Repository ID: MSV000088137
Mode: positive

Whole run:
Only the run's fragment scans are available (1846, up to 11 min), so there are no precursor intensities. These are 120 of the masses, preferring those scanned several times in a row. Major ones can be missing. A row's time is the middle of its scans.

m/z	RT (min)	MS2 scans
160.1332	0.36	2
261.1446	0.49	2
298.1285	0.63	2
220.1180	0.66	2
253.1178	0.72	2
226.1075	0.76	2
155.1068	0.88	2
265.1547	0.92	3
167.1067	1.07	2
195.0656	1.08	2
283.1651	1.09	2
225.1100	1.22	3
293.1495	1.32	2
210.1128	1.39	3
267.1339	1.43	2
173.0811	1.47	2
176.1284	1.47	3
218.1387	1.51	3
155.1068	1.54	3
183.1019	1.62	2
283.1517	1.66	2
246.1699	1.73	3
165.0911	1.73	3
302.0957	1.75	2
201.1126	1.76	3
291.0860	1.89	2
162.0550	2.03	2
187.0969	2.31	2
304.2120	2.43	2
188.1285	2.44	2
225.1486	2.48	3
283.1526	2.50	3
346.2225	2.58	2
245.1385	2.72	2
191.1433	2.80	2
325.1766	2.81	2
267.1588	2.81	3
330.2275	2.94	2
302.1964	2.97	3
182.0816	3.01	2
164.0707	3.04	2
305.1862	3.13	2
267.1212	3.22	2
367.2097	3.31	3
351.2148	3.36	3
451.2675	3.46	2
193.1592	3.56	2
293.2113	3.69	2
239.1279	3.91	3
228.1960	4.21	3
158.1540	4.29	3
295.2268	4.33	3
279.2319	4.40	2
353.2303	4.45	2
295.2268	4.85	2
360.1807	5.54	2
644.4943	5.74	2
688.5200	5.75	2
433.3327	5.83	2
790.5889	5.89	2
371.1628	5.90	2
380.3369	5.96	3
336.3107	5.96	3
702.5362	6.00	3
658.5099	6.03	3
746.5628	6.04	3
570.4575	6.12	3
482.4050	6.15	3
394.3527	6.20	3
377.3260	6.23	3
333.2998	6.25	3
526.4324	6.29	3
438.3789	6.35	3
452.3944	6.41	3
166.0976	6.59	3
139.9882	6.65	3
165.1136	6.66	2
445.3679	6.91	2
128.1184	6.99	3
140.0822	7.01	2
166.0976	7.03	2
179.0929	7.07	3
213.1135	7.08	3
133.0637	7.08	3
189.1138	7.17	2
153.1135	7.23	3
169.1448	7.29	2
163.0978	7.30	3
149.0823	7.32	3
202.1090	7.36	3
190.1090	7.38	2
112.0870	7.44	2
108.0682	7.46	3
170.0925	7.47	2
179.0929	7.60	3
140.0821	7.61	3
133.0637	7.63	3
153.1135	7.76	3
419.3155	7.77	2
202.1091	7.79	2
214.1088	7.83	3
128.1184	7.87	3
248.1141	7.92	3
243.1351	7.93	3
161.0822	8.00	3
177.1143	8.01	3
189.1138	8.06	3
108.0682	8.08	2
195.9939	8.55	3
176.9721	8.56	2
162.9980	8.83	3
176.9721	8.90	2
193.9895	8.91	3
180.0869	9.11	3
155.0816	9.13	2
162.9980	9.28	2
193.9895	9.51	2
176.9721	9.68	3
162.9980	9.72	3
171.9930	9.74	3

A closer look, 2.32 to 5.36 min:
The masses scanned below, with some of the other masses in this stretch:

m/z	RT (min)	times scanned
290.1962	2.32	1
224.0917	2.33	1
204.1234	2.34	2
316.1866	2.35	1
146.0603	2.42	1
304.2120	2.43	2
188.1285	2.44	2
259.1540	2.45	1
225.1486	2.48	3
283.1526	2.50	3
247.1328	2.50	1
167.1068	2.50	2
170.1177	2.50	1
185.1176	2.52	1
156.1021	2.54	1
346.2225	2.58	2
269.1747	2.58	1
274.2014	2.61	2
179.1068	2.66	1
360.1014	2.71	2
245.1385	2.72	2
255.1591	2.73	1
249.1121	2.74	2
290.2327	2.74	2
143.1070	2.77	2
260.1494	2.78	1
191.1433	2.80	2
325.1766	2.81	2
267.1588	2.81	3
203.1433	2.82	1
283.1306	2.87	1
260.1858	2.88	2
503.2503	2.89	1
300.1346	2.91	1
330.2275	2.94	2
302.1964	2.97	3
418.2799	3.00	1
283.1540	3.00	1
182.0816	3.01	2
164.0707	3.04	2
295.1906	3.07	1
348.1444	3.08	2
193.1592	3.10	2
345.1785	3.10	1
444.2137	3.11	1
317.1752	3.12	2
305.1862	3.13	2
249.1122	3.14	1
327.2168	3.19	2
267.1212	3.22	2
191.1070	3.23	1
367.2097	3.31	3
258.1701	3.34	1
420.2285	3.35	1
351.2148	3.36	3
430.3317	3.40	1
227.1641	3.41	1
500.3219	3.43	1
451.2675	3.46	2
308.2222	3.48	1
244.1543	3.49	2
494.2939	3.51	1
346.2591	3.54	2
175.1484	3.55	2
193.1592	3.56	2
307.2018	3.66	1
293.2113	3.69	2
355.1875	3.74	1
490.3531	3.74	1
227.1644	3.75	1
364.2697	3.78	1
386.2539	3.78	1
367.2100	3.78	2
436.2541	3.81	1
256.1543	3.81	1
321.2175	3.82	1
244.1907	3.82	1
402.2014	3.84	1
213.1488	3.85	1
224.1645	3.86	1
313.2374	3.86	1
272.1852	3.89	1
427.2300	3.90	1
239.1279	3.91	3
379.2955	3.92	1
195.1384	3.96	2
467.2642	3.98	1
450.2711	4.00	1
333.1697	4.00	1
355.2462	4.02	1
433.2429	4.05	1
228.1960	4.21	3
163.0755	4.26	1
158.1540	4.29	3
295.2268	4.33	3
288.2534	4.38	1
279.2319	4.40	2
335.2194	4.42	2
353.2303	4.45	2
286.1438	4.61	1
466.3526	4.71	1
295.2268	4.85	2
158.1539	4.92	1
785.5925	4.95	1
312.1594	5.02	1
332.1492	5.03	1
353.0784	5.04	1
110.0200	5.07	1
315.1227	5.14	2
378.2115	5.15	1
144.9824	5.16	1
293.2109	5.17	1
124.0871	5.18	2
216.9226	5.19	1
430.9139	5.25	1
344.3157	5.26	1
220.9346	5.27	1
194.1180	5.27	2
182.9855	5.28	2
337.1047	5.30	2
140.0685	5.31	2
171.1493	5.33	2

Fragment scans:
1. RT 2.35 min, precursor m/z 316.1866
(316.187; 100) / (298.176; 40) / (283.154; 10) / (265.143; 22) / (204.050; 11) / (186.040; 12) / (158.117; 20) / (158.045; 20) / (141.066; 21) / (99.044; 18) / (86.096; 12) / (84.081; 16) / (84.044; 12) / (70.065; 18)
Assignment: Best formula C14H25N3O5 as [M+H]+; not identified further.
Peaks: m/z 70.065 C4H8N+; m/z 84.044 C4H6NO+; m/z 84.081 C5H10N+; m/z 86.096 C5H12N+; m/z 99.044 C5H7O2+; m/z 141.066 C6H9N2O2+; m/z 158.045 C6H8NO4+; m/z 158.117 C8H16NO2+; m/z 186.040 C7H8NO5+; m/z 265.143 C13H19N3O3+•; m/z 283.154 C13H21N3O4+•; m/z 298.176 C14H24N3O4+ loss of H2O; m/z 316.187 C14H26N3O5+ (precursor)

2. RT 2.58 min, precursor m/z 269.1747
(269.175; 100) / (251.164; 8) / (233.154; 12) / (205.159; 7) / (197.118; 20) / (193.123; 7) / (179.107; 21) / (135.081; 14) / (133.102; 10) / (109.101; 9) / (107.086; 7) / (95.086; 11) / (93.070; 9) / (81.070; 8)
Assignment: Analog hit: Walleminone | C=C1CC(O)C(O)C(C)C(=O)CC2C1CC2(C)C | [M+H]+ | delta +15.9949 | +O. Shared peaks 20, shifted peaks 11. Formula C15H24O4, [M+H]+. Treat the relationship as a lead only.
Peaks: m/z 81.070 C6H9+; m/z 93.070 C7H9+; m/z 95.086 C7H11+; m/z 107.086 C8H11+; m/z 109.101 C8H13+; m/z 133.102 C10H13+; m/z 135.081 C9H11O+; m/z 179.107 C11H15O2+ loss of C4H10O2; m/z 197.118 C11H17O3+ loss of C4H8O; m/z 205.159 C14H21O+ loss of CH2O2 + H2O; m/z 233.154 C15H21O2+ loss of 2 H2O; m/z 251.164 C15H23O3+ loss of H2O; m/z 269.175 C15H25O4+ (precursor)

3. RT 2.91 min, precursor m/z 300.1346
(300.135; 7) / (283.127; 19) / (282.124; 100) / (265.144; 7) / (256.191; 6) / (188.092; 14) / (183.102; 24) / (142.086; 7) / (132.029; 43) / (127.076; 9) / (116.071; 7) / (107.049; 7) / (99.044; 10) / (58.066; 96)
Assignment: Mass differences fit H2O to 282.124. Small ions: 142.086 C7H12NO2+, 127.076 C7H11O2+, 116.071 C5H10NO2+, 107.049 C7H7O+, 99.044 C5H7O2+, 58.066 C3H8N+. Formula: undetermined. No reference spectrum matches.

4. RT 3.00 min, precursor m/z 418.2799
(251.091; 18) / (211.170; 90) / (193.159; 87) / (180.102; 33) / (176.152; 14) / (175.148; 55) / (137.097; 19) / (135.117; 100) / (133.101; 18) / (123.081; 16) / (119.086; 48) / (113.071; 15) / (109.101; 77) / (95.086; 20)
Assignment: The ion is C21H40NO7+.
Peaks: m/z 95.086 C7H11+; m/z 109.101 C8H13+; m/z 119.086 C9H11+; m/z 123.081 C8H11O+; m/z 133.101 C10H13+; m/z 135.117 C10H15+; m/z 137.097 C9H13O+; m/z 175.148 C13H19+; m/z 180.102 C10H14NO2+; m/z 193.159 C13H21O+; m/z 211.170 C13H23O2+

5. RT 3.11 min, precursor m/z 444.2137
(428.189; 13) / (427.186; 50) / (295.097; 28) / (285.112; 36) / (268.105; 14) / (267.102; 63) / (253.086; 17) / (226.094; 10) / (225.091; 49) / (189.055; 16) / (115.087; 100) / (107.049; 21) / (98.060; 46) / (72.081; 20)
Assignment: Best ion formula, uncertain: C23H30N3O6+.
Peaks: m/z 72.081 C4H10N+; m/z 98.060 C5H8NO+; m/z 107.049 C7H7O+; m/z 115.087 C5H11N2O+; m/z 189.055 C11H9O3+; m/z 225.091 C15H13O2+; m/z 253.086 C16H13O3+; m/z 267.102 C17H15O3+; m/z 285.112 C17H17O4+; m/z 295.097 C18H15O4+; m/z 427.186 C23H27N2O6+ loss of NH3

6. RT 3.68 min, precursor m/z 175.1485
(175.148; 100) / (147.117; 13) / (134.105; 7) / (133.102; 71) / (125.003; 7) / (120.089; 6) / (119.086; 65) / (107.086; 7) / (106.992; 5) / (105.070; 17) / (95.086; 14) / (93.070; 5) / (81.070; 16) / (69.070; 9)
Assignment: The ion is C13H19+.
Peaks: m/z 69.070 C5H9+; m/z 81.070 C6H9+ loss of C7H10; m/z 93.070 C7H9+ loss of C6H10; m/z 95.086 C7H11+ loss of C6H8; m/z 105.070 C8H9+ loss of C5H10; m/z 107.086 C8H11+ loss of C5H8; m/z 119.086 C9H11+ loss of C4H8; m/z 133.102 C10H13+ loss of C3H6; m/z 147.117 C11H15+ loss of C2H4; m/z 175.148 C13H19+ (precursor)
Possible structures for C13H20O [M+H-H2O]+ (probability): 2,5,5-trimethyl-1,3,6,7-tetrahydronaphthalen-2-ol, CC1(O)CC=C2C(=CCCC2(C)C)C1, p=0.12; CC1=CC2=CC(O)CC(C)(C)C2CC1 (in silico), p=0.03; something else, p=0.85

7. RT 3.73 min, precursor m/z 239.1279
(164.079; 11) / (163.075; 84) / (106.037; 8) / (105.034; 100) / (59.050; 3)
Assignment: Ion C13H19O4+, likely [M+H]+ of C13H18O4; structure open. Class: Benzene and substituted derivatives.
Peaks: m/z 105.034 C7H5O+; m/z 163.075 C10H11O2+ loss of C3H8O2

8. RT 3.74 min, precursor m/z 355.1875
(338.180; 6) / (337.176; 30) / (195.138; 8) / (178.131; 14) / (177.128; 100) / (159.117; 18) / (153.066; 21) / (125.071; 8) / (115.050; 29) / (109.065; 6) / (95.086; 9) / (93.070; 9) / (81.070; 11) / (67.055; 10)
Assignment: Best ion formula, uncertain: C20H28NaO4+. The call may need more than this one scan.
Peaks: m/z 67.055 C5H7+; m/z 81.070 C6H9+; m/z 93.070 C7H9+; m/z 95.086 C7H11+; m/z 109.065 C7H9O+; m/z 159.117 C12H15+; m/z 177.128 C12H17O+; m/z 195.138 C12H19O2+

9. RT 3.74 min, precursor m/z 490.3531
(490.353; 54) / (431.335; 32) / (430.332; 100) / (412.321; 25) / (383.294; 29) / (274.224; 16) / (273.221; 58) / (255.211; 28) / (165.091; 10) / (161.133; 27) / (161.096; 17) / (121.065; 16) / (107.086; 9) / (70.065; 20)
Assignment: Ion C29H48NO5+, likely [M+H]+ of C29H47NO5; structure open.
Peaks: m/z 70.065 C4H8N+; m/z 107.086 C8H11+; m/z 121.065 C8H9O+; m/z 161.096 C11H13O+; m/z 161.133 C12H17+; m/z 165.091 C10H13O2+; m/z 255.211 C19H27+; m/z 273.221 C19H29O+; m/z 383.294 C26H39O2+; m/z 412.321 C27H42NO2+ loss of C2H6O3; m/z 430.332 C27H44NO3+ loss of C2H4O2; m/z 490.353 C29H48NO5+ (precursor)
Possible structures for C29H47NO5 [M+H]+ (probability): CC(=O)OC1CC(CO)CNC12OC1CC3C4CCC5CC(O)CCC5(C)C4CCC3(C)C1C2C (in silico), p=0.15; CC(=O)OC1CCC2(C)C(CCC3C2CCC2(C)C3CC3OC4(NCC(CO)CC4O)C(C)C32)C1 (in silico), p=0.03; something else, p=0.82

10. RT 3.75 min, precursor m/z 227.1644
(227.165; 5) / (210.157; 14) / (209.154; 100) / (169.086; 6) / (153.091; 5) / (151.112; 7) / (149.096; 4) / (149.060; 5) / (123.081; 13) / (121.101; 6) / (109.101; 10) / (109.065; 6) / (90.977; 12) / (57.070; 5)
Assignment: The ion is C13H23O3+.
Peaks: m/z 57.070 C4H9+; m/z 109.065 C7H9O+; m/z 109.101 C8H13+; m/z 121.101 C9H13+; m/z 123.081 C8H11O+; m/z 149.096 C10H13O+; m/z 151.112 C10H15O+ loss of C3H8O2; m/z 153.091 C9H13O2+ loss of C4H10O; m/z 169.086 C9H13O3+ loss of C4H10; m/z 209.154 C13H21O2+ loss of H2O; m/z 227.165 C13H23O3+ (precursor)

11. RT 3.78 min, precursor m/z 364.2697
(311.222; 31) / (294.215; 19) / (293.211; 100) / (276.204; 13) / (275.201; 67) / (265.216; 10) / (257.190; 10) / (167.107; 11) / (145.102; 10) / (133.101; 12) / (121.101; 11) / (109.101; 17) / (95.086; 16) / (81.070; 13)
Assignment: Ion C18H38NO6+, likely [M+NH4]+ of C18H34O6; structure open.
Peaks: m/z 81.070 C6H9+; m/z 95.086 C7H11+; m/z 109.101 C8H13+; m/z 121.101 C9H13+; m/z 133.101 C10H13+; m/z 145.102 C11H13+; m/z 167.107 C10H15O2+; m/z 265.216 C17H29O2+; m/z 275.201 C18H27O2+; m/z 293.211 C18H29O3+; m/z 311.222 C18H31O4+ loss of 2 H2O + NH3

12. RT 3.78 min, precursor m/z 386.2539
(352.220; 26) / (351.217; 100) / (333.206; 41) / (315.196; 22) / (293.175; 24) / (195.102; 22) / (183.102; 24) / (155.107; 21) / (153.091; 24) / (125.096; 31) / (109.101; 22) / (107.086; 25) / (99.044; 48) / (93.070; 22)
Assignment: Ion C20H36NO6+, likely [M+NH4]+ of C20H32O6; structure open.
Peaks: m/z 93.070 C7H9+; m/z 99.044 C5H7O2+; m/z 107.086 C8H11+; m/z 109.101 C8H13+; m/z 125.096 C8H13O+; m/z 153.091 C9H13O2+; m/z 155.107 C9H15O2+; m/z 183.102 C10H15O3+; m/z 195.102 C11H15O3+; m/z 293.175 C17H25O4+; m/z 315.196 C20H27O3+; m/z 333.206 C20H29O4+ loss of 2 H2O + NH3; m/z 351.217 C20H31O5+ loss of H2O + NH3

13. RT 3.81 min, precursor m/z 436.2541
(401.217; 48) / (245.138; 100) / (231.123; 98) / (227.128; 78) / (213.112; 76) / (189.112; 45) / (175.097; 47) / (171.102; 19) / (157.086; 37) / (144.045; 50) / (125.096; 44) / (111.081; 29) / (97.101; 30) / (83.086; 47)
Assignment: The ion is C20H38NO9+. Class: Glycerolipids.
Peaks: m/z 83.086 C6H11+; m/z 97.101 C7H13+; m/z 111.081 C7H11O+; m/z 125.096 C8H13O+; m/z 157.086 C8H13O3+; m/z 171.102 C9H15O3+; m/z 175.097 C8H15O4+; m/z 189.112 C9H17O4+; m/z 213.112 C11H17O4+; m/z 227.128 C12H19O4+; m/z 231.123 C11H19O5+; m/z 245.138 C12H21O5+; m/z 401.217 C20H33O8+ loss of H2O + NH3

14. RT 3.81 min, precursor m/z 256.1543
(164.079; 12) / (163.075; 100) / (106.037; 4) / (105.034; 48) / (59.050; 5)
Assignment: The ion is C13H22NO4+.
Peaks: m/z 59.050 C3H7O+; m/z 105.034 C7H5O+; m/z 163.075 C10H11O2+

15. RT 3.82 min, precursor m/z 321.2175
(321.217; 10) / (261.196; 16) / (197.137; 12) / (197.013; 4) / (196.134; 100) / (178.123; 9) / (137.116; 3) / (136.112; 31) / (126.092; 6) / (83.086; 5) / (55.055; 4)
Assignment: Best ion formula, uncertain: C18H29N2O3+.
Peaks: m/z 83.086 C6H11+; m/z 126.092 C7H12NO+; m/z 136.112 C9H14N+; m/z 178.123 C11H16NO+; m/z 196.134 C11H18NO2+; m/z 261.196 C16H25N2O+ loss of C2H4O2; m/z 321.217 C18H29N2O3+ (precursor)

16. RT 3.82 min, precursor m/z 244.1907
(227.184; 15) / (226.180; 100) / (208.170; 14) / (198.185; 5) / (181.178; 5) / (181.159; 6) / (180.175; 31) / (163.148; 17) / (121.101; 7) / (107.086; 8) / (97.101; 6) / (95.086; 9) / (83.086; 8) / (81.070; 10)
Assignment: Ion C13H26NO3+, likely [M+H]+ of C13H25NO3; structure open. Class: Fatty Acyls.
Peaks: m/z 81.070 C6H9+; m/z 83.086 C6H11+; m/z 95.086 C7H11+; m/z 97.101 C7H13+; m/z 107.086 C8H11+; m/z 121.101 C9H13+; m/z 163.148 C12H19+; m/z 180.175 C12H22N+ loss of CH2O2 + H2O; m/z 181.159 C12H21O+ loss of CH5NO2; m/z 198.185 C12H24NO+ loss of CH2O2; m/z 208.170 C13H22NO+ loss of 2 H2O; m/z 226.180 C13H24NO2+ loss of H2O
Possible structures for C13H25NO3 [M+H]+ (probability): 13-amino-13-oxotridecanoic acid, NC(=O)CCCCCCCCCCCC(=O)O (in silico), p=0.21; something else, p=0.79

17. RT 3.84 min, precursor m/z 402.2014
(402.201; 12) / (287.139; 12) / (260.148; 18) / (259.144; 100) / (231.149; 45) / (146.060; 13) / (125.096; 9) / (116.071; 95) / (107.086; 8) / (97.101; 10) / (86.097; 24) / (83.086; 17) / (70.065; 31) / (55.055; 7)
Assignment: Ion C21H28N3O5+, likely [M+H]+ of C21H27N3O5; structure open.
Peaks: m/z 55.055 C4H7+; m/z 70.065 C4H8N+; m/z 83.086 C6H11+; m/z 86.097 C5H12N+; m/z 97.101 C7H13+; m/z 107.086 C8H11+; m/z 116.071 C5H10NO2+; m/z 125.096 C8H13O+; m/z 146.060 C9H8NO+; m/z 231.149 C14H19N2O+; m/z 259.144 C15H19N2O2+; m/z 287.139 C16H19N2O3+; m/z 402.201 C21H28N3O5+ (precursor)

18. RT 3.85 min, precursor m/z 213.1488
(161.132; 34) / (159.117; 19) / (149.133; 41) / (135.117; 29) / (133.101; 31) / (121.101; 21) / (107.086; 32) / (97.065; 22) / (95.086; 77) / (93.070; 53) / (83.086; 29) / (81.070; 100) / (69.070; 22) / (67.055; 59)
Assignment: The ion is C12H21O3+.
Peaks: m/z 67.055 C5H7+; m/z 69.070 C5H9+; m/z 81.070 C6H9+; m/z 83.086 C6H11+; m/z 93.070 C7H9+; m/z 95.086 C7H11+; m/z 97.065 C6H9O+; m/z 107.086 C8H11+; m/z 121.101 C9H13+ loss of C3H8O3; m/z 133.101 C10H13+; m/z 135.117 C10H15+ loss of C2H6O3; m/z 149.133 C11H17+ loss of CH2O2 + H2O; m/z 159.117 C12H15+ loss of 3 H2O

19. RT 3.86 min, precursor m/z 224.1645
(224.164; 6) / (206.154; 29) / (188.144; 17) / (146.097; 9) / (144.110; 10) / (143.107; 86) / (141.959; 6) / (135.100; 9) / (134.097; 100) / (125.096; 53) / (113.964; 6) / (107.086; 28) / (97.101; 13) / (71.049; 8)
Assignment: The ion is C13H22NO2+.
Peaks: m/z 71.049 C4H7O+; m/z 97.101 C7H13+; m/z 107.086 C8H11+; m/z 125.096 C8H13O+ loss of C5H9NO; m/z 134.097 C9H12N+ loss of C4H10O2; m/z 143.107 C8H15O2+ loss of C5H7N; m/z 146.097 C10H12N+; m/z 188.144 C13H18N+ loss of 2 H2O; m/z 206.154 C13H20NO+ loss of H2O; m/z 224.164 C13H22NO2+ (precursor)

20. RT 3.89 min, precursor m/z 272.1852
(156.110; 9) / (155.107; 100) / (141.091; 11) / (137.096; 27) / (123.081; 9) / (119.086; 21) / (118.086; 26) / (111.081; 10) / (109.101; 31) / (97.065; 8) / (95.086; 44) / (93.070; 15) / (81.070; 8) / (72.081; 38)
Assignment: Ion C14H26NO4+, likely [M+H]+ of C14H25NO4; structure open. Class: Carboxylic acids and derivatives.
Peaks: m/z 72.081 C4H10N+; m/z 81.070 C6H9+; m/z 93.070 C7H9+; m/z 95.086 C7H11+; m/z 97.065 C6H9O+; m/z 109.101 C8H13+; m/z 111.081 C7H11O+; m/z 118.086 C5H12NO2+; m/z 119.086 C9H11+; m/z 123.081 C8H11O+; m/z 137.096 C9H13O+; m/z 141.091 C8H13O2+; m/z 155.107 C9H15O2+

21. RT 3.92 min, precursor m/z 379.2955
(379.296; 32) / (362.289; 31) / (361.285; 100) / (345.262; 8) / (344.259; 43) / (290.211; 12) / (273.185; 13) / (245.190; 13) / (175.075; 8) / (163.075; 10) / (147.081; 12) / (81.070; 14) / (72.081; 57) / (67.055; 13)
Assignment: Ion C22H39N2O3+, likely [M+H]+ of C22H38N2O3; structure open.
Peaks: m/z 67.055 C5H7+; m/z 72.081 C4H10N+; m/z 81.070 C6H9+; m/z 147.081 C10H11O+; m/z 163.075 C10H11O2+; m/z 175.075 C11H11O2+; m/z 245.190 C17H25O+; m/z 290.211 C18H28NO2+ loss of C4H11NO; m/z 344.259 C22H34NO2+ loss of H2O + NH3; m/z 361.285 C22H37N2O2+ loss of H2O; m/z 379.296 C22H39N2O3+ (precursor)

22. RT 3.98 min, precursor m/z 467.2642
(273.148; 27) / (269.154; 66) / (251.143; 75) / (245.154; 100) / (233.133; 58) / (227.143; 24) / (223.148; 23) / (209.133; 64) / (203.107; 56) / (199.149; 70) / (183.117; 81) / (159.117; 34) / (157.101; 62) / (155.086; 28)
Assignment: Ion C25H39O8+, likely [M+H]+ of C25H38O8; structure open.
Peaks: m/z 155.086 C12H11+; m/z 157.101 C12H13+; m/z 159.117 C12H15+; m/z 183.117 C14H15+; m/z 199.149 C15H19+; m/z 203.107 C13H15O2+; m/z 209.133 C16H17+; m/z 223.148 C17H19+; m/z 227.143 C16H19O+; m/z 233.133 C18H17+; m/z 245.154 C16H21O2+; m/z 251.143 C18H19O+; m/z 273.148 C17H21O3+

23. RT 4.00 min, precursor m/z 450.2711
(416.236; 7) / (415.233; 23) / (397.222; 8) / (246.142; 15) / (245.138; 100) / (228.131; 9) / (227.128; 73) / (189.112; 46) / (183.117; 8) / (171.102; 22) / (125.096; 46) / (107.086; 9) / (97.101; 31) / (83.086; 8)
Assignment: Best ion formula, uncertain: C21H40NO9+.
Peaks: m/z 83.086 C6H11+; m/z 97.101 C7H13+; m/z 107.086 C8H11+; m/z 125.096 C8H13O+; m/z 171.102 C9H15O3+; m/z 183.117 C14H15+; m/z 189.112 C9H17O4+; m/z 227.128 C12H19O4+; m/z 245.138 C12H21O5+; m/z 397.222 C21H33O7+ loss of 2 H2O + NH3; m/z 415.233 C21H35O8+ loss of H2O + NH3

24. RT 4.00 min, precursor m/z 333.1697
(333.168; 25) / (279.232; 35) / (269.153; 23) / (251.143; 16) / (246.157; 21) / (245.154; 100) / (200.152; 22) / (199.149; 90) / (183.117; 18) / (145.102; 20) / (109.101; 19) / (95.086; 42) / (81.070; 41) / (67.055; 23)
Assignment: The ion is C19H25O5+.
Peaks: m/z 67.055 C5H7+; m/z 81.070 C6H9+; m/z 95.086 C7H11+; m/z 109.101 C8H13+; m/z 145.102 C11H13+; m/z 183.117 C14H15+; m/z 199.149 C15H19+; m/z 245.154 C16H21O2+ loss of C3H4O3; m/z 251.143 C18H19O+; m/z 269.153 C18H21O2+ loss of CH2O2 + H2O; m/z 333.168 C19H25O5+ (precursor)

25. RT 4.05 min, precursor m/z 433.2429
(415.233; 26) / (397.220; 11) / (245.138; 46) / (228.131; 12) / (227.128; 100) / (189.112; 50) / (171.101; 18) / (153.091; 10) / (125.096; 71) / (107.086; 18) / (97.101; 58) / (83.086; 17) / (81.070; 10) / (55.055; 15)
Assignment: Best ion formula, uncertain: C21H37O9+.
Peaks: m/z 55.055 C4H7+; m/z 81.070 C6H9+; m/z 83.086 C6H11+; m/z 97.101 C7H13+; m/z 107.086 C8H11+; m/z 125.096 C8H13O+; m/z 153.091 C9H13O2+; m/z 171.101 C9H15O3+; m/z 189.112 C9H17O4+; m/z 227.128 C12H19O4+; m/z 245.138 C12H21O5+; m/z 415.233 C21H35O8+ loss of H2O

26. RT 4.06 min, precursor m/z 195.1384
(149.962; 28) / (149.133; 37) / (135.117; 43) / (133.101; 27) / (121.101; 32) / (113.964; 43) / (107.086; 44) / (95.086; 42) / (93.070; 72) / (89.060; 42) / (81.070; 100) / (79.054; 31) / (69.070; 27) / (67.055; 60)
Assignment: The ion is C12H19O2+.
Peaks: m/z 67.055 C5H7+; m/z 69.070 C5H9+; m/z 79.054 C6H7+; m/z 81.070 C6H9+; m/z 93.070 C7H9+; m/z 95.086 C7H11+; m/z 107.086 C8H11+ loss of C4H8O2; m/z 121.101 C9H13+ loss of C3H6O2; m/z 133.101 C10H13+ loss of C2H6O2; m/z 135.117 C10H15+ loss of C2H4O2; m/z 149.133 C11H17+ loss of CH2O2

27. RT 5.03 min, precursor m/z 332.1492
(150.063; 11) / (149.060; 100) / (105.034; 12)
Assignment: Diethylene glycol dibenzoate, O=C(OCCOCCOC(=O)c1ccccc1)c1ccccc1; C18H18O5, [M+NH4]+. No standard was run. Class: Benzene and substituted derivatives.
Peaks: m/z 105.034 C7H5O+ benzoyl; m/z 149.060 C9H9O2+ (piece *CCOC(=O)c1ccccc1)
Possible structures for C18H18O5 [M+NH4]+ (probability): Diethylene glycol dibenzoate, O=C(OCCOCCOC(=O)c1ccccc1)c1ccccc1, p=0.97; something else, p=0.03

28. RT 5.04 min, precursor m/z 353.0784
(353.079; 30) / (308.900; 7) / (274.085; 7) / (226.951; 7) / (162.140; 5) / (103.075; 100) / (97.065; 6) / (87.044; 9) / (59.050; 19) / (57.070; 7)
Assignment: Elutes with scan 27, and together they fit one molecule, C18H18O5, as [M+NH4]+ there and [M+K]+ here. [M+K]+ of C18H18O5, probably Diethylene glycol dibenzoate, O=C(OCCOCCOC(=O)c1ccccc1)c1ccccc1. This ion alone may not settle the call.
Peaks: m/z 57.070 C4H9+; m/z 59.050 C3H7O+; m/z 87.044 C4H7O2+; m/z 97.065 C6H9O+; m/z 103.075 C5H11O2+; m/z 353.079 C18H18KO5+ (precursor)

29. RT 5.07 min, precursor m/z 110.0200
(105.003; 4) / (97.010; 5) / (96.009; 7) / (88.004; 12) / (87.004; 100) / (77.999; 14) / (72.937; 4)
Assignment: Reads as inorganic or metal-containing ion. A better scan would help confirm this.

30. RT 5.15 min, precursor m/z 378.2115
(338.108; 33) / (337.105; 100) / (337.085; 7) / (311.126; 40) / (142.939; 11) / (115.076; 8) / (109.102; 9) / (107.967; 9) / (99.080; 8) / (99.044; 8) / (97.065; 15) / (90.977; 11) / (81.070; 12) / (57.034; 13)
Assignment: Best ion formula, uncertain: C17H32NO8+. A better scan would help confirm this. Much of the strong signal is not assigned to this ion.

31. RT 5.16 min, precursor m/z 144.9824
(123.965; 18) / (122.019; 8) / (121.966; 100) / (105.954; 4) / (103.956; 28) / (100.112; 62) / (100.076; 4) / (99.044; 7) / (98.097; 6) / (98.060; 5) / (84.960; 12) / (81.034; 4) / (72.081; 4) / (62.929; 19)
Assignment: Reads as inorganic or metal-containing ion. A better scan would help confirm this.

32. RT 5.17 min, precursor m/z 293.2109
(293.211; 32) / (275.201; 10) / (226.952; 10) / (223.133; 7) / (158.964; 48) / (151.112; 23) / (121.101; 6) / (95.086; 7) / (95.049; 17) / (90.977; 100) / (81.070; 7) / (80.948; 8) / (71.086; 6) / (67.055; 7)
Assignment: The ion is C18H29O3+. A better scan would help confirm this. Much of the strong signal is not assigned to this ion.

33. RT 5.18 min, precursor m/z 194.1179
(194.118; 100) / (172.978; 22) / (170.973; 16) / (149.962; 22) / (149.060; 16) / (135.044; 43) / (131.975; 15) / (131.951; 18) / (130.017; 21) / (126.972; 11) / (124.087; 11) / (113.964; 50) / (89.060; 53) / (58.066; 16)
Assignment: The ion is C11H16NO2+. A better scan would help confirm this.

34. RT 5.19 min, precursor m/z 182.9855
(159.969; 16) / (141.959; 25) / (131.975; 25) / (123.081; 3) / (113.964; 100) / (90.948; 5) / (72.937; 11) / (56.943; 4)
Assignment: Reads as inorganic or metal-containing ion.

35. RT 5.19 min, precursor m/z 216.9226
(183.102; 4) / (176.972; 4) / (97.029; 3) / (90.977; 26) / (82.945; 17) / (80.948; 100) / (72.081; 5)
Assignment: Likely salt cluster ion: C2O2ClF3Na3+.

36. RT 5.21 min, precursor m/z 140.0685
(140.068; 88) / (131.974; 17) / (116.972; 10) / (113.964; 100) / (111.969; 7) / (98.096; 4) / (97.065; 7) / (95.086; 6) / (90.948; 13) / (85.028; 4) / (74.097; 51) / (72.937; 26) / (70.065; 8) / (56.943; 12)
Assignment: Small ions: 70.065 C4H8N+. Formula: undetermined. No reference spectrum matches.

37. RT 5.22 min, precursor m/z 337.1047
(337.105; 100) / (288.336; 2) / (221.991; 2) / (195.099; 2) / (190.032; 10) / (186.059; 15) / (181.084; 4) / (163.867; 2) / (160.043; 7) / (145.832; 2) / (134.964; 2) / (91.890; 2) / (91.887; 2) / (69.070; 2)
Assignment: Best ion formula, uncertain: C18H18NaO5+. A better scan would help confirm this.

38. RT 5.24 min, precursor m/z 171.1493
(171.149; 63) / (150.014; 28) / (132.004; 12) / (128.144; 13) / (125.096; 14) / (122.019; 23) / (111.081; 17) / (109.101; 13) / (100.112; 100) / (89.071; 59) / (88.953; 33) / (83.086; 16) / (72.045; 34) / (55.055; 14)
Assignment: Ion C9H19N2O+, likely [M+H]+ of C9H18N2O; structure open.
Peaks: m/z 55.055 C4H7+; m/z 72.045 C3H6NO+ loss of C6H13N; m/z 83.086 C6H11+ loss of C3H8N2O; m/z 89.071 C3H9N2O+ loss of C6H10; m/z 100.112 C6H14N+ loss of C3H5NO; m/z 109.101 C8H13+ loss of CH6N2O; m/z 111.081 C7H11O+ loss of C2H8N2; m/z 125.096 C8H13O+ loss of CH6N2; m/z 128.144 C8H18N+ loss of HNCO; m/z 171.149 C9H19N2O+ (precursor)

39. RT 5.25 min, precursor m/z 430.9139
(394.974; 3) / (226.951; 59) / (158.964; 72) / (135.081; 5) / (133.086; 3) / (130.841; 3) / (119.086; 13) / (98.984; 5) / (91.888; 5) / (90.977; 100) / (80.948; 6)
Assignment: Reads as salt cluster ion.

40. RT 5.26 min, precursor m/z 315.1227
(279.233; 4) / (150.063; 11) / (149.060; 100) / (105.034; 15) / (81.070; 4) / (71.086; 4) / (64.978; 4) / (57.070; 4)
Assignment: [M+H]+ of C18H18O5, probably Diethylene glycol dibenzoate, O=C(OCCOCCOC(=O)c1ccccc1)c1ccccc1.
Peaks: m/z 81.070 C6H9+; m/z 105.034 C7H5O+ benzoyl; m/z 149.060 C9H9O2+ (piece *CCOC(=O)c1ccccc1)
Possible structures for C18H18O5 [M+H]+ (probability): Diethylene glycol dibenzoate, O=C(OCCOCCOC(=O)c1ccccc1)c1ccccc1, p=0.82; something else, p=0.18

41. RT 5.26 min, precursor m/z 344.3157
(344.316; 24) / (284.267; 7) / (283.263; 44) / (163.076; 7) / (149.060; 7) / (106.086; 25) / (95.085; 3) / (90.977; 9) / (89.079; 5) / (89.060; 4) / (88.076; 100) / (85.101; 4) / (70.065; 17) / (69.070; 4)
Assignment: Tentatively N,N-bis(2-hydroxyethyl)hexadecanamide, CCCCCCCCCCCCCCCC(=O)N(CCO)CCO or a related isomer (C20H41NO3, [M+H]+). Class: Fatty Acyls.
Peaks: m/z 70.065 C4H8N+; m/z 88.076 C4H10NO+; m/z 106.086 C4H12NO2+; m/z 283.263 C18H35O2+ loss of C2H7NO; m/z 344.316 C20H42NO3+ (precursor)

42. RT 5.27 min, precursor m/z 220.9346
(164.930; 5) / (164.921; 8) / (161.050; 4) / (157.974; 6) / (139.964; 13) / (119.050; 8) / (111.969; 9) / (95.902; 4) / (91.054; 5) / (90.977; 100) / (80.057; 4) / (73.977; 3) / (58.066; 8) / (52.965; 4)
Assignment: Reads as inorganic or metal-containing ion.

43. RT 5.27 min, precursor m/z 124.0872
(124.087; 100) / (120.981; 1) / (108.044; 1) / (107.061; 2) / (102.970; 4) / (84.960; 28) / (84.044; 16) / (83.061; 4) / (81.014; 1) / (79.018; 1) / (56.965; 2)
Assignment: Best ion formula, uncertain: C6H10N3+. The call may need more than this one scan.

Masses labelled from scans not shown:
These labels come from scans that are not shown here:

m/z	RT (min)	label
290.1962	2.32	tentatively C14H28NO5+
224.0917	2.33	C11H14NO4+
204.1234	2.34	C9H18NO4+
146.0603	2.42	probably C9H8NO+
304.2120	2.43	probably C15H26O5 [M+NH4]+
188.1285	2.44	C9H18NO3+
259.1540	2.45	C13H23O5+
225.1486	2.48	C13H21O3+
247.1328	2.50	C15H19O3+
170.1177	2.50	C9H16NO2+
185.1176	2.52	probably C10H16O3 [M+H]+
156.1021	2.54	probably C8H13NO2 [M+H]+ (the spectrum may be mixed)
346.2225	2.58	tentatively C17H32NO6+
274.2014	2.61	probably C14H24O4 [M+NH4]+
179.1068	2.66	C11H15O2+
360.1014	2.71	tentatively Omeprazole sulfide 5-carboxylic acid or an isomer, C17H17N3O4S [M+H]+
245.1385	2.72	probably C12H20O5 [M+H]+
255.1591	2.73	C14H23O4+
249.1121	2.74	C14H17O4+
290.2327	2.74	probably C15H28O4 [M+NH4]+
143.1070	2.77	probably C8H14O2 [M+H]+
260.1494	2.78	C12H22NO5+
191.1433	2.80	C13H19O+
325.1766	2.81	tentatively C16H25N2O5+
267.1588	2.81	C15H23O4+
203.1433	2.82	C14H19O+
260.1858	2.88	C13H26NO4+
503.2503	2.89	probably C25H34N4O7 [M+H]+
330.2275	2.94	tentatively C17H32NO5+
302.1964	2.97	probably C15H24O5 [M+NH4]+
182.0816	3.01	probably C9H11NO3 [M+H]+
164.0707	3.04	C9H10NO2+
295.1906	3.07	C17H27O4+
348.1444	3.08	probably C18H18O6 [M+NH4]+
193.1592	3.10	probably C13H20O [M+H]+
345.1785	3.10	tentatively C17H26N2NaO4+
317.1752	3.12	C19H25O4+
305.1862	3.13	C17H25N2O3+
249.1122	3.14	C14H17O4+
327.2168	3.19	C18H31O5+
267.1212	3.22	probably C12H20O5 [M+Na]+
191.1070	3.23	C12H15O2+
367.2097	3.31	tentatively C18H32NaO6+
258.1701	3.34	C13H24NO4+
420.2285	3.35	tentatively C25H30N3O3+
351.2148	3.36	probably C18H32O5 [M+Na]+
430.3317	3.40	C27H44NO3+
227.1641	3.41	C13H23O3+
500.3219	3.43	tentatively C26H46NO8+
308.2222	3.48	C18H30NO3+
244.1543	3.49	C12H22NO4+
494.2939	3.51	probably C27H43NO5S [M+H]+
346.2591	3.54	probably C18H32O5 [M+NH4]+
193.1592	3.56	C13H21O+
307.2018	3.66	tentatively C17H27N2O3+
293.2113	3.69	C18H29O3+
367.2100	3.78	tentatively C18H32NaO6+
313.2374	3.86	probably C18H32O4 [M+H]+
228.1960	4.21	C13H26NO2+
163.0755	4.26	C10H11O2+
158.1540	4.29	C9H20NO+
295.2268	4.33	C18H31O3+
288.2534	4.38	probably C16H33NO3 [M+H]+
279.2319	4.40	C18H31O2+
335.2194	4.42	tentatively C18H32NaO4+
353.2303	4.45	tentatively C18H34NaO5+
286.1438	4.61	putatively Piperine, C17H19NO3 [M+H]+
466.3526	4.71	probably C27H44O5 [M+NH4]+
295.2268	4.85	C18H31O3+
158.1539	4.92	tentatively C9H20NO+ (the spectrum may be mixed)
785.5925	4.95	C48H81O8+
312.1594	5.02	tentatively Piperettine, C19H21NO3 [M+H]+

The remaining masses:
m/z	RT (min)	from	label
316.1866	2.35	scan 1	probably C14H25N3O5 [M+H]+
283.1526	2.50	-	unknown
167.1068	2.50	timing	probably [M+H-H2O]+ of the molecule that gives 185.1176 (C10H16O3)
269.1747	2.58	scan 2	probably C15H24O4 [M+H]+
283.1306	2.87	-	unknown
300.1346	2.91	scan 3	unknown
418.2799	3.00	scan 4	C21H40NO7+
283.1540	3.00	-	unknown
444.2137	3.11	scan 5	tentatively C23H30N3O6+
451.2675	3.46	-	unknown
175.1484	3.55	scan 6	C13H19+
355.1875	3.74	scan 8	tentatively C20H28NaO4+
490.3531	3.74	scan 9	probably C29H47NO5 [M+H]+
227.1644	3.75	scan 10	C13H23O3+
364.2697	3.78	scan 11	probably C18H34O6 [M+NH4]+
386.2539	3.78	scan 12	probably C20H32O6 [M+NH4]+
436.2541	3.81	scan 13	C20H38NO9+
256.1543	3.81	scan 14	C13H22NO4+
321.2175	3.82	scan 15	tentatively C18H29N2O3+
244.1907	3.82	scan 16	probably C13H25NO3 [M+H]+
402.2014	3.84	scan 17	probably C21H27N3O5 [M+H]+
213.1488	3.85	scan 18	C12H21O3+
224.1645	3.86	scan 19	C13H22NO2+
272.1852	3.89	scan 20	probably C14H25NO4 [M+H]+
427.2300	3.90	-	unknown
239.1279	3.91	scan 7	probably C13H18O4 [M+H]+
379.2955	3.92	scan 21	probably C22H38N2O3 [M+H]+
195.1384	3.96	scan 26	C12H19O2+
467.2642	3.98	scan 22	probably C25H38O8 [M+H]+
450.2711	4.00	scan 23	tentatively C21H40NO9+
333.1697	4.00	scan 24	C19H25O5+
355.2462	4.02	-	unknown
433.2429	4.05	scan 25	tentatively C21H37O9+
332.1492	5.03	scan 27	Diethylene glycol dibenzoate, C18H18O5 [M+NH4]+, usually a lab contaminant
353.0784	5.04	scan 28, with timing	probably [M+K]+ of the molecule that gives 332.1492 (Diethylene glycol dibenzoate), usually a lab contaminant
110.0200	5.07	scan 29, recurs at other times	probably an inorganic or metal-containing ion (perhaps background, or a peak's tail)
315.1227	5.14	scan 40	likely Diethylene glycol dibenzoate, C18H18O5 [M+H]+, usually a lab contaminant
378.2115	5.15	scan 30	tentatively C17H32NO8+ (the spectrum may be mixed)
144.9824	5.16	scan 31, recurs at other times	probably an inorganic or metal-containing ion (perhaps background, or a peak's tail)
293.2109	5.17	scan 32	probably C18H29O3+ (the spectrum may be mixed)
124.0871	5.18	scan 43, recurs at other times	tentatively C6H10N3+ (perhaps background, or a peak's tail)
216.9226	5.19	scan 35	probably a salt cluster ion
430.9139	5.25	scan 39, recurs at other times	probably a salt cluster ion (perhaps background, or a peak's tail)
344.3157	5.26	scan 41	tentatively N,N-bis(2-hydroxyethyl)hexadecanamide or an isomer, C20H41NO3 [M+H]+, usually a lab contaminant
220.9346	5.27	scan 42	probably an inorganic or metal-containing ion
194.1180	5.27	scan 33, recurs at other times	probably C11H16NO2+ (perhaps background, or a peak's tail)
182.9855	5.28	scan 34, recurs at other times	probably an inorganic or metal-containing ion (perhaps background, or a peak's tail)
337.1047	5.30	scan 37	tentatively C18H18NaO5+
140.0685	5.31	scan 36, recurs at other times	unknown (perhaps background, or a peak's tail)
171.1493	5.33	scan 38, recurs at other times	probably C9H18N2O [M+H]+ (perhaps background, or a peak's tail)

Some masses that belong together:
- At 2.52 min, 2 masses probably come from one molecule, C10H16O3: 185.1176 [M+H]+ and 167.1068 [M+H-H2O]+.
- At 5.03 min, 2 masses probably come from one molecule, Diethylene glycol dibenzoate (C18H18O5), usually a lab contaminant: 332.1492 [M+NH4]+ and 353.0784 [M+K]+.